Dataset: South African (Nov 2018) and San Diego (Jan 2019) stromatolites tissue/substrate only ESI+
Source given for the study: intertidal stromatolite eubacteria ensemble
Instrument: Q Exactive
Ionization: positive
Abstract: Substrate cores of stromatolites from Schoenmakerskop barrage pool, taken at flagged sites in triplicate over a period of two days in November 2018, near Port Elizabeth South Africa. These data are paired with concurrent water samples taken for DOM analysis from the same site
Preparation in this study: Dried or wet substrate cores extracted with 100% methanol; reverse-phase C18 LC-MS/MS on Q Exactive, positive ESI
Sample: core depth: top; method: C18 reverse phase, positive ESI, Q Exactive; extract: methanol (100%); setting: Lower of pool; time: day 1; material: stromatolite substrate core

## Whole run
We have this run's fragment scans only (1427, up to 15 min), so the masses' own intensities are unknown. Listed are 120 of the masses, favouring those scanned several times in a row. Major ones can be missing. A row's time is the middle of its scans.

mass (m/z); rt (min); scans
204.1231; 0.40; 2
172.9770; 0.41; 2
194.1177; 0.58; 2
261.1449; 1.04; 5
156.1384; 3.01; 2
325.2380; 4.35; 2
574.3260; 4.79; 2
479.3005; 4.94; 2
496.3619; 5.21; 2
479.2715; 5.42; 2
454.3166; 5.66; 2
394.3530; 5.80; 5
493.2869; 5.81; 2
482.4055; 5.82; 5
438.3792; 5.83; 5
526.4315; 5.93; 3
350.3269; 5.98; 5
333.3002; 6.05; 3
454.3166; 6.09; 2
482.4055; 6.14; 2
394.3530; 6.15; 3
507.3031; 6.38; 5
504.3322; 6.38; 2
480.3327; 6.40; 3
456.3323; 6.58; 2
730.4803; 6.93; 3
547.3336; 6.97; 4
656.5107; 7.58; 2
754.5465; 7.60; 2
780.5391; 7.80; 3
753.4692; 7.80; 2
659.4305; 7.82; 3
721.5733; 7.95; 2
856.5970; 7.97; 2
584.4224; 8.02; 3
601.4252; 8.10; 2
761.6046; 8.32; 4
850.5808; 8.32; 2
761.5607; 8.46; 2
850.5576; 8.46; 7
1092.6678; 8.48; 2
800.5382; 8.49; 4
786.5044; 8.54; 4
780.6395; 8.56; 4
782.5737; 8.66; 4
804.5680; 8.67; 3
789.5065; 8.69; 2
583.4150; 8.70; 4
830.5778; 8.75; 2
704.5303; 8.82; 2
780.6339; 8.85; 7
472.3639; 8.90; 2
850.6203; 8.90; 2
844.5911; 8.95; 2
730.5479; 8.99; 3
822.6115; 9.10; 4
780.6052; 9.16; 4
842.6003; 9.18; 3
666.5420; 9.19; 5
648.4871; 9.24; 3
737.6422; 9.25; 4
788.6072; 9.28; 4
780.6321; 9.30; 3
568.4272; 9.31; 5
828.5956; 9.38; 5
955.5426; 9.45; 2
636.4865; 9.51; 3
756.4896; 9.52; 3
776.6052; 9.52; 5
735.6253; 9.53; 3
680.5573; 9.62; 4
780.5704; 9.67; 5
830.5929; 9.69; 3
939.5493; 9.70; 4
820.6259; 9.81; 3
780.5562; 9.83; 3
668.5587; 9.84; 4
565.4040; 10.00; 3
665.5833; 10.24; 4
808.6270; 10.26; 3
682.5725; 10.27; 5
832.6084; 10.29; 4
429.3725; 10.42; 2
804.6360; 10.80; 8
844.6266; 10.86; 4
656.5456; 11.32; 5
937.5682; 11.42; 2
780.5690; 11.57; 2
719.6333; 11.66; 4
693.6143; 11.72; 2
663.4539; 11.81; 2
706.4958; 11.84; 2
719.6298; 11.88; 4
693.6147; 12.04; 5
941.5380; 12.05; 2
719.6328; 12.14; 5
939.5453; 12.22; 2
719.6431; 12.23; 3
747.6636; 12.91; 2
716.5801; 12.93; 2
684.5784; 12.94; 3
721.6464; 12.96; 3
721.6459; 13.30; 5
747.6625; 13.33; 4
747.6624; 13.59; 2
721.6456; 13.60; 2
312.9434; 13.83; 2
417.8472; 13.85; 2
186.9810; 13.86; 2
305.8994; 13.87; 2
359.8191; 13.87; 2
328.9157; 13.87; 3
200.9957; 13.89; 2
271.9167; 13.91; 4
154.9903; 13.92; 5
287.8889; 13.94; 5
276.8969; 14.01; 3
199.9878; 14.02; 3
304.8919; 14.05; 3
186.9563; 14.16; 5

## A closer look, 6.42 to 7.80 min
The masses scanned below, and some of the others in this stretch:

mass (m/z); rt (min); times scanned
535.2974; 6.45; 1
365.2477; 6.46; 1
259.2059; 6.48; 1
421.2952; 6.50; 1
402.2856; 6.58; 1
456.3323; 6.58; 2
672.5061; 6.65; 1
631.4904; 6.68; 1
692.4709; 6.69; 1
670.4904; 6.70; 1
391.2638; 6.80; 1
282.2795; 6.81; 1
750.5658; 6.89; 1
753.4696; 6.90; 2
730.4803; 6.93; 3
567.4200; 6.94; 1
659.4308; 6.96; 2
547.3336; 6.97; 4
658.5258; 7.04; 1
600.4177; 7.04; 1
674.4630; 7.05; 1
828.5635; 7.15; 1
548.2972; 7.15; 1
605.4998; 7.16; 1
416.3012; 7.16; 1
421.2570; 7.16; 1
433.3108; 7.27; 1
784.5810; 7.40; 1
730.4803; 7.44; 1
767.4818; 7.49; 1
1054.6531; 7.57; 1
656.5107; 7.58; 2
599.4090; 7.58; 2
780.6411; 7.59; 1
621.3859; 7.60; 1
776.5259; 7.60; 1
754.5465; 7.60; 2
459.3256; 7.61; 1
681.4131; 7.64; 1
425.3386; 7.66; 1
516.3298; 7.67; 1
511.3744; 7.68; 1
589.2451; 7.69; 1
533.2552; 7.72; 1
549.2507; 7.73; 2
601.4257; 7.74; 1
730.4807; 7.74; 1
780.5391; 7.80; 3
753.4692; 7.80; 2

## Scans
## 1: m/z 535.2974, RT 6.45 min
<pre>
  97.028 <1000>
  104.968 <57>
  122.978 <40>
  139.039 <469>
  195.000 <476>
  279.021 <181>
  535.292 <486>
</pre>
Small ions: 139.039 C7H7O3+, 97.028 C5H5O2+.

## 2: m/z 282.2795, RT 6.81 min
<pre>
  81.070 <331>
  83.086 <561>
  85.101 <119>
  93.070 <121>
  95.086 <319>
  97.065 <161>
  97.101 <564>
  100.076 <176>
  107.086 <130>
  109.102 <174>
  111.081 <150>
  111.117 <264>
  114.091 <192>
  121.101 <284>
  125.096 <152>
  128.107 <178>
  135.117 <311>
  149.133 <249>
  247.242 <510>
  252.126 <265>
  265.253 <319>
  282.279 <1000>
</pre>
Tentatively the lipid FA 18:1 amide (C18H35NO, [M+H]+).
Fragment ions:
81.070 C6H9+
83.086 C6H11+
85.101 C6H13+
93.070 C7H9+
95.086 C7H11+
97.065 C6H9O+
97.101 C7H13+
100.076 C5H10NO+
107.086 C8H11+
109.102 C8H13+
111.081 C7H11O+
111.117 C8H15+
114.091 C6H12NO+
121.101 C9H13+
125.096 C8H13O+
128.107 C7H14NO+
135.117 C10H15+
149.133 C11H17+
247.242 C18H31+
265.253 C18H33O+
282.279 precursor

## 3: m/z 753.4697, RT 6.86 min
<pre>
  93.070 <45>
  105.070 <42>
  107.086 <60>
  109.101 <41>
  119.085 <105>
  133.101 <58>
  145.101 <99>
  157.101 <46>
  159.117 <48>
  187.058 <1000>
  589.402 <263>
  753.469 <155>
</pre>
C46H66NaO7+; most likely C46H66O7 as [M+Na]+. No structure assigned.
Possible structures for C46H66O7 [M+Na]+ (probability):
Myxoxanthophyll, CC(C=CC=C(C)C=CC=C(C)C=CC(OC1OC(C)C(O)C(O)C1O)C(C)(C)O)=CC=CC=C(C)C=CC=C(C)C=CC1=C(C)CC(O)CC1(C)C (0.16)
something else (0.84)
Fragment ions:
93.070 C7H9+
105.070 C8H9+
107.086 C8H11+
109.101 C8H13+
119.085 C9H11+
133.101 C10H13+
145.101 C11H13+
157.101 C12H13+
159.117 C12H15+
187.058 C6H12NaO5+
589.402 C40H54NaO2+
753.469 precursor

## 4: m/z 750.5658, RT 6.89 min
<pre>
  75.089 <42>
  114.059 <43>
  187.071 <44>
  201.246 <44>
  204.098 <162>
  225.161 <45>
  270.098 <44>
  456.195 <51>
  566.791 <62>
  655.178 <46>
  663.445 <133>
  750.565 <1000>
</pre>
Best ion formula, uncertain: C42H76N3O8+. This scan alone may not settle the call.

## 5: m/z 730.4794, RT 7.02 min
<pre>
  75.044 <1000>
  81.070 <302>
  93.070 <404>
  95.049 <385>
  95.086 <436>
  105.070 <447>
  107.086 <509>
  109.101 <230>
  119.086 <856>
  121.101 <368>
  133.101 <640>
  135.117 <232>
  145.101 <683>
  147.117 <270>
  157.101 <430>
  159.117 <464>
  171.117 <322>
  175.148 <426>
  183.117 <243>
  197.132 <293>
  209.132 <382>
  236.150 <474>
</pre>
Small ions: 171.117 C13H15+, 159.117 C12H15+, 157.101 C12H13+, 147.117 C11H15+, 145.101 C11H13+, 135.117 C10H15+, 133.101 C10H13+, 121.101 C9H13+, 119.086 C9H11+, 109.101 C8H13+, 107.086 C8H11+, 105.070 C8H9+, 95.086 C7H11+, 95.049 C6H7O+, 93.070 C7H9+, 81.070 C6H9+, 75.044 C3H7O2+. Tentative formulas, best first: C42H69NO7P+, score 0.20.

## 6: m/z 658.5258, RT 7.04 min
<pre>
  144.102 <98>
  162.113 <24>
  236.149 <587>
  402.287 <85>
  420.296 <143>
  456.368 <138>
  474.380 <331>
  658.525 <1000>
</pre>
Best ion formula, uncertain: C37H72NO8+.
Fragment ions:
144.102 C7H14NO2+
162.113 C7H16NO3+
236.149 C10H22NO5+
402.287 C21H40NO6+
420.296 C21H42NO7+
456.368 C26H50NO5+
474.380 C26H52NO6+
658.525 precursor

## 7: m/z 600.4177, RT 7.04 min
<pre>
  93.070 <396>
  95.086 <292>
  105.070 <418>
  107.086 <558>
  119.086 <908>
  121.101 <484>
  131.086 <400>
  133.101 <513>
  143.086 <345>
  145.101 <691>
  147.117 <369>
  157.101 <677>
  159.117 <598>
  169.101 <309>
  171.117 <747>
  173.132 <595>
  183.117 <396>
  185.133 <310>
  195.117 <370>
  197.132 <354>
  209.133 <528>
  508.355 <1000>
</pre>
Small ions: 173.132 C13H17+, 171.117 C13H15+, 169.101 C13H13+, 159.117 C12H15+, 157.101 C12H13+, 147.117 C11H15+, 145.101 C11H13+, 143.086 C11H11+, 133.101 C10H13+, 131.086 C10H11+, 121.101 C9H13+, 119.086 C9H11+, 107.086 C8H11+, 105.070 C8H9+, 95.086 C7H11+, 93.070 C7H9+. Tentative formulas, best first: C36H59NO4P+, score 0.25.

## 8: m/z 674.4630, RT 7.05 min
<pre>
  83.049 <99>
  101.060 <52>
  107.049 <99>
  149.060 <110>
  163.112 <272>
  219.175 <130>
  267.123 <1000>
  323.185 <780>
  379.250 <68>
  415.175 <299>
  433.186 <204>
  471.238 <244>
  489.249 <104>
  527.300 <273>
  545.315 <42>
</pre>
[M+NH4]+ of C39H60O8, probably CC(C)(C)c1cc(CCC(=O)OCC(CO)(CO)COC(=O)CCc2cc(C(C)(C)C)c(O)c(C(C)(C)C)c2)cc(C(C)(C)C)c1O. Class: Benzene and substituted derivatives.
Possible structures for C39H60O8 [M+NH4]+ (probability):
CC(C)(C)c1cc(CCC(=O)OCC(CO)(CO)COC(=O)CCc2cc(C(C)(C)C)c(O)c(C(C)(C)C)c2)cc(C(C)(C)C)c1O (0.77)
something else (0.23)
Fragment ions:
83.049 C5H7O+
101.060 C5H9O2+
107.049 C7H7O+ hydroxybenzyl
149.060 C9H9O2+
163.112 C11H15O+
219.175 C15H23O+
267.123 C14H19O5+
323.185 C18H27O5+
433.186 C23H29O8+
489.249 C27H37O8+

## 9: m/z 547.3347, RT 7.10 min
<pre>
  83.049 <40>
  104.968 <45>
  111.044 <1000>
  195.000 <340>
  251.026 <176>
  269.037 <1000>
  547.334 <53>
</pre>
Small ions: 111.044 C6H7O2+. Tentative formulas, best first: C35H48O3P+, score 0.11.

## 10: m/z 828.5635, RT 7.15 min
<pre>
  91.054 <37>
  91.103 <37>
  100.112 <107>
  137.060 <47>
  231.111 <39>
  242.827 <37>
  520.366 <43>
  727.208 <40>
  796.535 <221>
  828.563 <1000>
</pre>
Neutral losses: CH4O to 796.535. Small ions: 100.112 C6H14N+, 91.054 C7H7+.

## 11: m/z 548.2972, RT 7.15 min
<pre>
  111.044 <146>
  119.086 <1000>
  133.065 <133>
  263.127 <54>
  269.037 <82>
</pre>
Tentative formulas, best first: C26H47NO9P+, score 0.81. Top candidate: [M+H]+ of C26H46NO9P. Assuming C26H47NO9P+: fragment formulas: 269.037 C15H10O3P+, 263.127 C15H19O4+, 133.065 C9H9O+, 119.086 C9H11+, 111.044 C6H7O2+.

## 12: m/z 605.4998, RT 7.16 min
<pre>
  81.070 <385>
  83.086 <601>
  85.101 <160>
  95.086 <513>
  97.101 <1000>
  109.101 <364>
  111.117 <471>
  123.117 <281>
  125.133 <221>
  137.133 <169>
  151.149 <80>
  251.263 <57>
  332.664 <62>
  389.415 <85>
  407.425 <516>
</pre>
Tentatively CC(O)CCCCCCCCCCCCCCCCCCCCCCCC(O)CCOC1OC(CO)C(O)C(O)C1O or a related isomer (C34H68O8, [M+H]+). Class: Fatty Acyls.
Fragment ions:
81.070 C6H9+
83.086 C6H11+
85.101 C6H13+
95.086 C7H11+
97.101 C7H13+
109.101 C8H13+
111.117 C8H15+
123.117 C9H15+
125.133 C9H17+
137.133 C10H17+
151.149 C11H19+
407.425 C28H55O+

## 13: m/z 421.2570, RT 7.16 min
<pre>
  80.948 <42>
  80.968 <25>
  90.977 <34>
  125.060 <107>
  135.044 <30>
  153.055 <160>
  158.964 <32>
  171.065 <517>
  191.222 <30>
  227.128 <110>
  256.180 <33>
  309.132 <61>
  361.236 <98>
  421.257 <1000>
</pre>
C22H38NaO6+; most likely C22H38O6 as [M+Na]+. No structure assigned.
Fragment ions:
125.060 C7H9O2+
135.044 C8H7O2+
153.055 C8H9O3+
171.065 C8H11O4+
227.128 C12H19O4+
309.132 C14H22NaO6+
361.236 C20H34NaO4+
421.257 precursor

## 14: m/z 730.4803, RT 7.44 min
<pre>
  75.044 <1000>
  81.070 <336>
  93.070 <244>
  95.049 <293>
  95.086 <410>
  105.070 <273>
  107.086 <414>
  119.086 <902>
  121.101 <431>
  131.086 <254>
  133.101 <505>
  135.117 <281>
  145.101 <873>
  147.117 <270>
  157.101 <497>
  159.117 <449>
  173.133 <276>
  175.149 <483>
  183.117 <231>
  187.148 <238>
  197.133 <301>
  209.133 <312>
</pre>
Small ions: 173.133 C13H17+, 159.117 C12H15+, 157.101 C12H13+, 147.117 C11H15+, 145.101 C11H13+, 135.117 C10H15+, 133.101 C10H13+, 131.086 C10H11+, 121.101 C9H13+, 119.086 C9H11+, 107.086 C8H11+, 105.070 C8H9+, 95.086 C7H11+, 93.070 C7H9+, 81.070 C6H9+, 75.044 C3H7O2+. Tentative formulas, best first: C42H69NO7P+, score 0.37.

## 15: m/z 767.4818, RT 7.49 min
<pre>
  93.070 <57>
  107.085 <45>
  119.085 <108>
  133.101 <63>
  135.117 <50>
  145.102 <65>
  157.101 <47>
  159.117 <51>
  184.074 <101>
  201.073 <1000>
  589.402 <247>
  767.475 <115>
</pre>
C47H68NaO7+; most likely C47H68O7 as [M+Na]+. No structure assigned.
Fragment ions:
93.070 C7H9+
107.085 C8H11+
119.085 C9H11+
133.101 C10H13+
135.117 C10H15+
145.102 C11H13+
157.101 C12H13+
159.117 C12H15+
201.073 C7H14NaO5+
589.402 C40H54NaO2+

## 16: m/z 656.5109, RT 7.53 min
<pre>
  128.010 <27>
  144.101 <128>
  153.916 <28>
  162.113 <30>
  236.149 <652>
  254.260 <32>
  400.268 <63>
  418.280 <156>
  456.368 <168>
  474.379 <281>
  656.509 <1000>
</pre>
C37H70NO8+; most likely C37H69NO8 as [M+H]+. No structure assigned.
Fragment ions:
144.101 C7H14NO2+
162.113 C7H16NO3+
236.149 C10H22NO5+
400.268 C21H38NO6+
418.280 C21H40NO7+
456.368 C26H50NO5+
474.379 C26H52NO6+
656.509 precursor

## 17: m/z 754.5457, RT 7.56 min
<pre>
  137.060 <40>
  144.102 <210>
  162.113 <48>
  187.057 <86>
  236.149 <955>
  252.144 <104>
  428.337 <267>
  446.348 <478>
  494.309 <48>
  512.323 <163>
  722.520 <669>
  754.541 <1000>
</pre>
Neutral losses: CH4O to 722.520. Small ions: 162.113 C7H16NO3+, 144.102 C7H14NO2+.

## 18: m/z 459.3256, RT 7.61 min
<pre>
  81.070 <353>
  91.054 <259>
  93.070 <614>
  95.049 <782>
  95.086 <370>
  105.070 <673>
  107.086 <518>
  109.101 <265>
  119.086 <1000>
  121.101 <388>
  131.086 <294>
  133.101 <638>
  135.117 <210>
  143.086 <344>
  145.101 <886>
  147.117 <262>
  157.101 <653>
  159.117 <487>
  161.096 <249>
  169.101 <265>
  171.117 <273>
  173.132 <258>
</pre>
Best ion formula, uncertain: C32H43O2+.
Possible structures for C32H42O2 [M+H]+ (probability):
CC(C=CC=C(C)C=CC=O)=CC=CC=C(C)C=CC=C(C)C=CC1=C(C)CC(O)CC1(C)C (0.18)
something else (0.82)
Fragment ions:
81.070 C6H9+
91.054 C7H7+
93.070 C7H9+
95.049 C6H7O+
95.086 C7H11+
105.070 C8H9+
107.086 C8H11+
109.101 C8H13+
119.086 C9H11+
121.101 C9H13+
131.086 C10H11+
133.101 C10H13+
135.117 C10H15+
143.086 C11H11+
145.101 C11H13+
147.117 C11H15+
157.101 C12H13+
159.117 C12H15+
161.096 C11H13O+
169.101 C13H13+
171.117 C13H15+
173.132 C13H17+

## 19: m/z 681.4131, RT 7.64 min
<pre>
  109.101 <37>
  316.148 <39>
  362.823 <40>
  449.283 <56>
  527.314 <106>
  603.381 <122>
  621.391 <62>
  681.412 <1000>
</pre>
Likely Fucoxanthin, CC(=O)OC1CC(C)(C)C(=C=CC(C)=CC=CC(C)=CC=CC=C(C)C=CC=C(C)C(=O)CC23OC2(C)CC(O)CC3(C)C)C(C)(O)C1 or a close isomer (C42H58O6, [M+Na]+). Class: Prenol lipids.
Possible structures for C42H58O6 [M+Na]+ (probability):
Fucoxanthin, CC(=O)OC1CC(C)(C)C(=C=CC(C)=CC=CC(C)=CC=CC=C(C)C=CC=C(C)C(=O)CC23OC2(C)CC(O)CC3(C)C)C(C)(O)C1 (0.23)
CC(=O)OC1CC(C)(C)C(=CCC(C)=CC=CC(C)=CC=CC=C(C)C=CC=C(C)C(=O)CC23OC2(C)CC(O)CC32CC2)C(C)(O)C1 (0.06)
CC(=O)OC1CC(C)(C)C(=CCC(C)=CC=CC(C)=CC=CC=C(C)C=CC=C(C)C(=O)CC23OC2(C)CC(O)C2CC23C)C(C)(O)C1 (0.05)
CC(=O)OC1CC(O)C(=C=C(C)C(C)=CC=CC(C)=CC=CC=C(C)C=CC=C(C)C(=O)CC23OC2(C)CC(O)CC3(C)C)C(C)(C)C1 (0.05)
CC(=O)OC1CC(C)(C)C2(C=CC(C)=CC=CC(C)=CC=CC=C(C)C=CC=C(C)C(=O)CC34OC3(C)CC(O)CC4(C)C)OC2(C)C1 (0.05)
something else (0.56)
Fragment ions:
109.101 C8H13+
621.391 C40H54NaO4+
681.412 precursor

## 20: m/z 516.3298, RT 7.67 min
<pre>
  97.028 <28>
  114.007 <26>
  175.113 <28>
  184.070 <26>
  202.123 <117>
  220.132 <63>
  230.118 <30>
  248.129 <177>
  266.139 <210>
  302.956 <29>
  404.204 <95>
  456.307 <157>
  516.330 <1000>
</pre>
Small ions: 97.028 C5H5O2+. Tentative formulas, best first: C23H51NO9P+, score 0.38.

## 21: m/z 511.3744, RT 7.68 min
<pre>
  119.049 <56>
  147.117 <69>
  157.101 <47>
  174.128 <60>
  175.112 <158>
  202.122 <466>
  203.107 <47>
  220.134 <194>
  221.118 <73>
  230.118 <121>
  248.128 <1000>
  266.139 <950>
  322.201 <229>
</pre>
Tentative formulas, best first: C28H51N2O6+, score 0.71. Assuming C28H51N2O6+: assigned ions: 322.201 C18H28NO4+, 266.139 C14H20NO4+, 248.128 C14H18NO3+, 230.118 C14H16NO2+, 221.118 C13H17O3+, 220.134 C13H18NO2+, 203.107 C13H15O2+, 202.122 C13H16NO+, 175.112 C12H15O+, 174.128 C12H16N+, 157.101 C12H13+, 147.117 C11H15+, 119.049 C8H7O+.

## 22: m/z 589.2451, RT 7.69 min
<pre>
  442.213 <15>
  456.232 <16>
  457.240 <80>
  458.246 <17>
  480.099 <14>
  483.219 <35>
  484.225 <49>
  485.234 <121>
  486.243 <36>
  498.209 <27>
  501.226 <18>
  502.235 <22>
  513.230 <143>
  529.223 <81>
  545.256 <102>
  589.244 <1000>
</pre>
Neutral losses: CO2 to 545.256, C2H4O2 to 529.223.

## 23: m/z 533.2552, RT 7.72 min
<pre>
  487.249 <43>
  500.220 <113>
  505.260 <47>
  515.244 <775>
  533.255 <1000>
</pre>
C33H33N4O3+; most likely C33H32N4O3 as [M+H]+. No structure assigned. Class: Tetrapyrroles and derivatives.
Fragment ions:
487.249 C32H31N4O+
500.220 C32H28N4O2+•
505.260 C32H33N4O2+
515.244 C33H31N4O2+
533.255 precursor

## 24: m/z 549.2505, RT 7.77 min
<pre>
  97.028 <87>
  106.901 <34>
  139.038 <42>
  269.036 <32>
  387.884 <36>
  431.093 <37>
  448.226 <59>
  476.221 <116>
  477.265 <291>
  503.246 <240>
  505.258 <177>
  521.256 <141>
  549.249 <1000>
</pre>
Best ion formula, uncertain: C33H33N4O4+.
Possible structures for C33H32N4O4 [M+H]+ (probability):
C=Cc1c(C)c2cc3nc4c5c6[nH]c(cc7nc(cc1[nH]2)C(C)=C7CC)c(C)c6C(=O)OC5(O)C(=O)CCC4C3C (0.09)
C=CC1=C(C)c2cc3[nH]c(c4c5[nH]c(cc6nc(cc1n2)C(C)=C6CC)c(C)c5C(=O)OC4=O)C(CCC=O)C3C (in silico) (0.05)
something else (0.86)
Fragment ions:
97.028 C5H5O2+
139.038 C7H7O3+
448.226 C31H30NO2+
476.221 C32H30NO3+
477.265 C31H33N4O+
503.246 C32H31N4O2+
505.258 C32H33N4O2+
521.256 C32H33N4O3+
549.249 precursor

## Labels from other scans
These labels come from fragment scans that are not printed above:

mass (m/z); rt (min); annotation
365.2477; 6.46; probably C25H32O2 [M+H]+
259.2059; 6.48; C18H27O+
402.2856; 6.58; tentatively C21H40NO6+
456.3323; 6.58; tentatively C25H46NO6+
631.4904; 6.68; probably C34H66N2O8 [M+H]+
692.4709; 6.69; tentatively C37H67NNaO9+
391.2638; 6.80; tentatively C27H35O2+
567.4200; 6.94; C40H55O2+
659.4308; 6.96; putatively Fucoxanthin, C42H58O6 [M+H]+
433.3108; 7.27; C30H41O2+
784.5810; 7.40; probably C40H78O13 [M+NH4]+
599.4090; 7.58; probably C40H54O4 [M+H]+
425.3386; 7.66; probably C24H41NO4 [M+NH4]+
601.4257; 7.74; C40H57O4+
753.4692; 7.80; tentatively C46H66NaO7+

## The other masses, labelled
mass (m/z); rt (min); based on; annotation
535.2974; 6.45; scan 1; no label
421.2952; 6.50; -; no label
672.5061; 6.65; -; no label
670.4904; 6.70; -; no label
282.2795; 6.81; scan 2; tentatively FA 18:1 amide, C18H35NO [M+H]+, usually a lab contaminant
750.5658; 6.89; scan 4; tentatively C42H76N3O8+
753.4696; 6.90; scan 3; probably C46H66O7 [M+Na]+
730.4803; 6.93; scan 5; no label
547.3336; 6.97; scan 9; no label
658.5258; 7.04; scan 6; tentatively C37H72NO8+
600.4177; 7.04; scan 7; no label
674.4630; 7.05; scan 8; likely CC(C)(C)c1cc(CCC(=O)OCC(CO)(CO)COC(=O)CCc2cc(C(C)(C)C)c(O)c(C(C)(C)C)c2)cc(C(C)(C)C)c1O, C39H60O8 [M+NH4]+, usually a lab contaminant
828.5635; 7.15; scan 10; no label
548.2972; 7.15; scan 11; no label
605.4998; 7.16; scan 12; tentatively CC(O)CCCCCCCCCCCCCCCCCCCCCCCC(O)CCOC1OC(CO)C(O)C(O)C1O or an isomer, C34H68O8 [M+H]+
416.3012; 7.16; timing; probably [M+NH4]+ of the molecule that gives 421.2570 (C22H38O6)
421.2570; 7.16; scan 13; probably C22H38O6 [M+Na]+
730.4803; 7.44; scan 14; no label
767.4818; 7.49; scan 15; probably C47H68O7 [M+Na]+
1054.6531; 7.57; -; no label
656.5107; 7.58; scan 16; probably C37H69NO8 [M+H]+
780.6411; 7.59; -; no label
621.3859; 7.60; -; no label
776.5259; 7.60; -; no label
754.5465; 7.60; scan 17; no label
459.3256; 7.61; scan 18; tentatively C32H43O2+
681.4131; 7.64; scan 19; likely Fucoxanthin or an isomer, C42H58O6 [M+Na]+
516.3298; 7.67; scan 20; no label
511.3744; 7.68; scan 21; no label
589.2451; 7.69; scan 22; no label
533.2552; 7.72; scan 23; probably C33H32N4O3 [M+H]+
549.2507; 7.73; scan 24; tentatively C33H33N4O4+
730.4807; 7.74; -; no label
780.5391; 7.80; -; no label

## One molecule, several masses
- At 7.16 min, 2 masses probably come from one molecule, C22H38O6: 421.2570 [M+Na]+ and 416.3012 [M+NH4]+.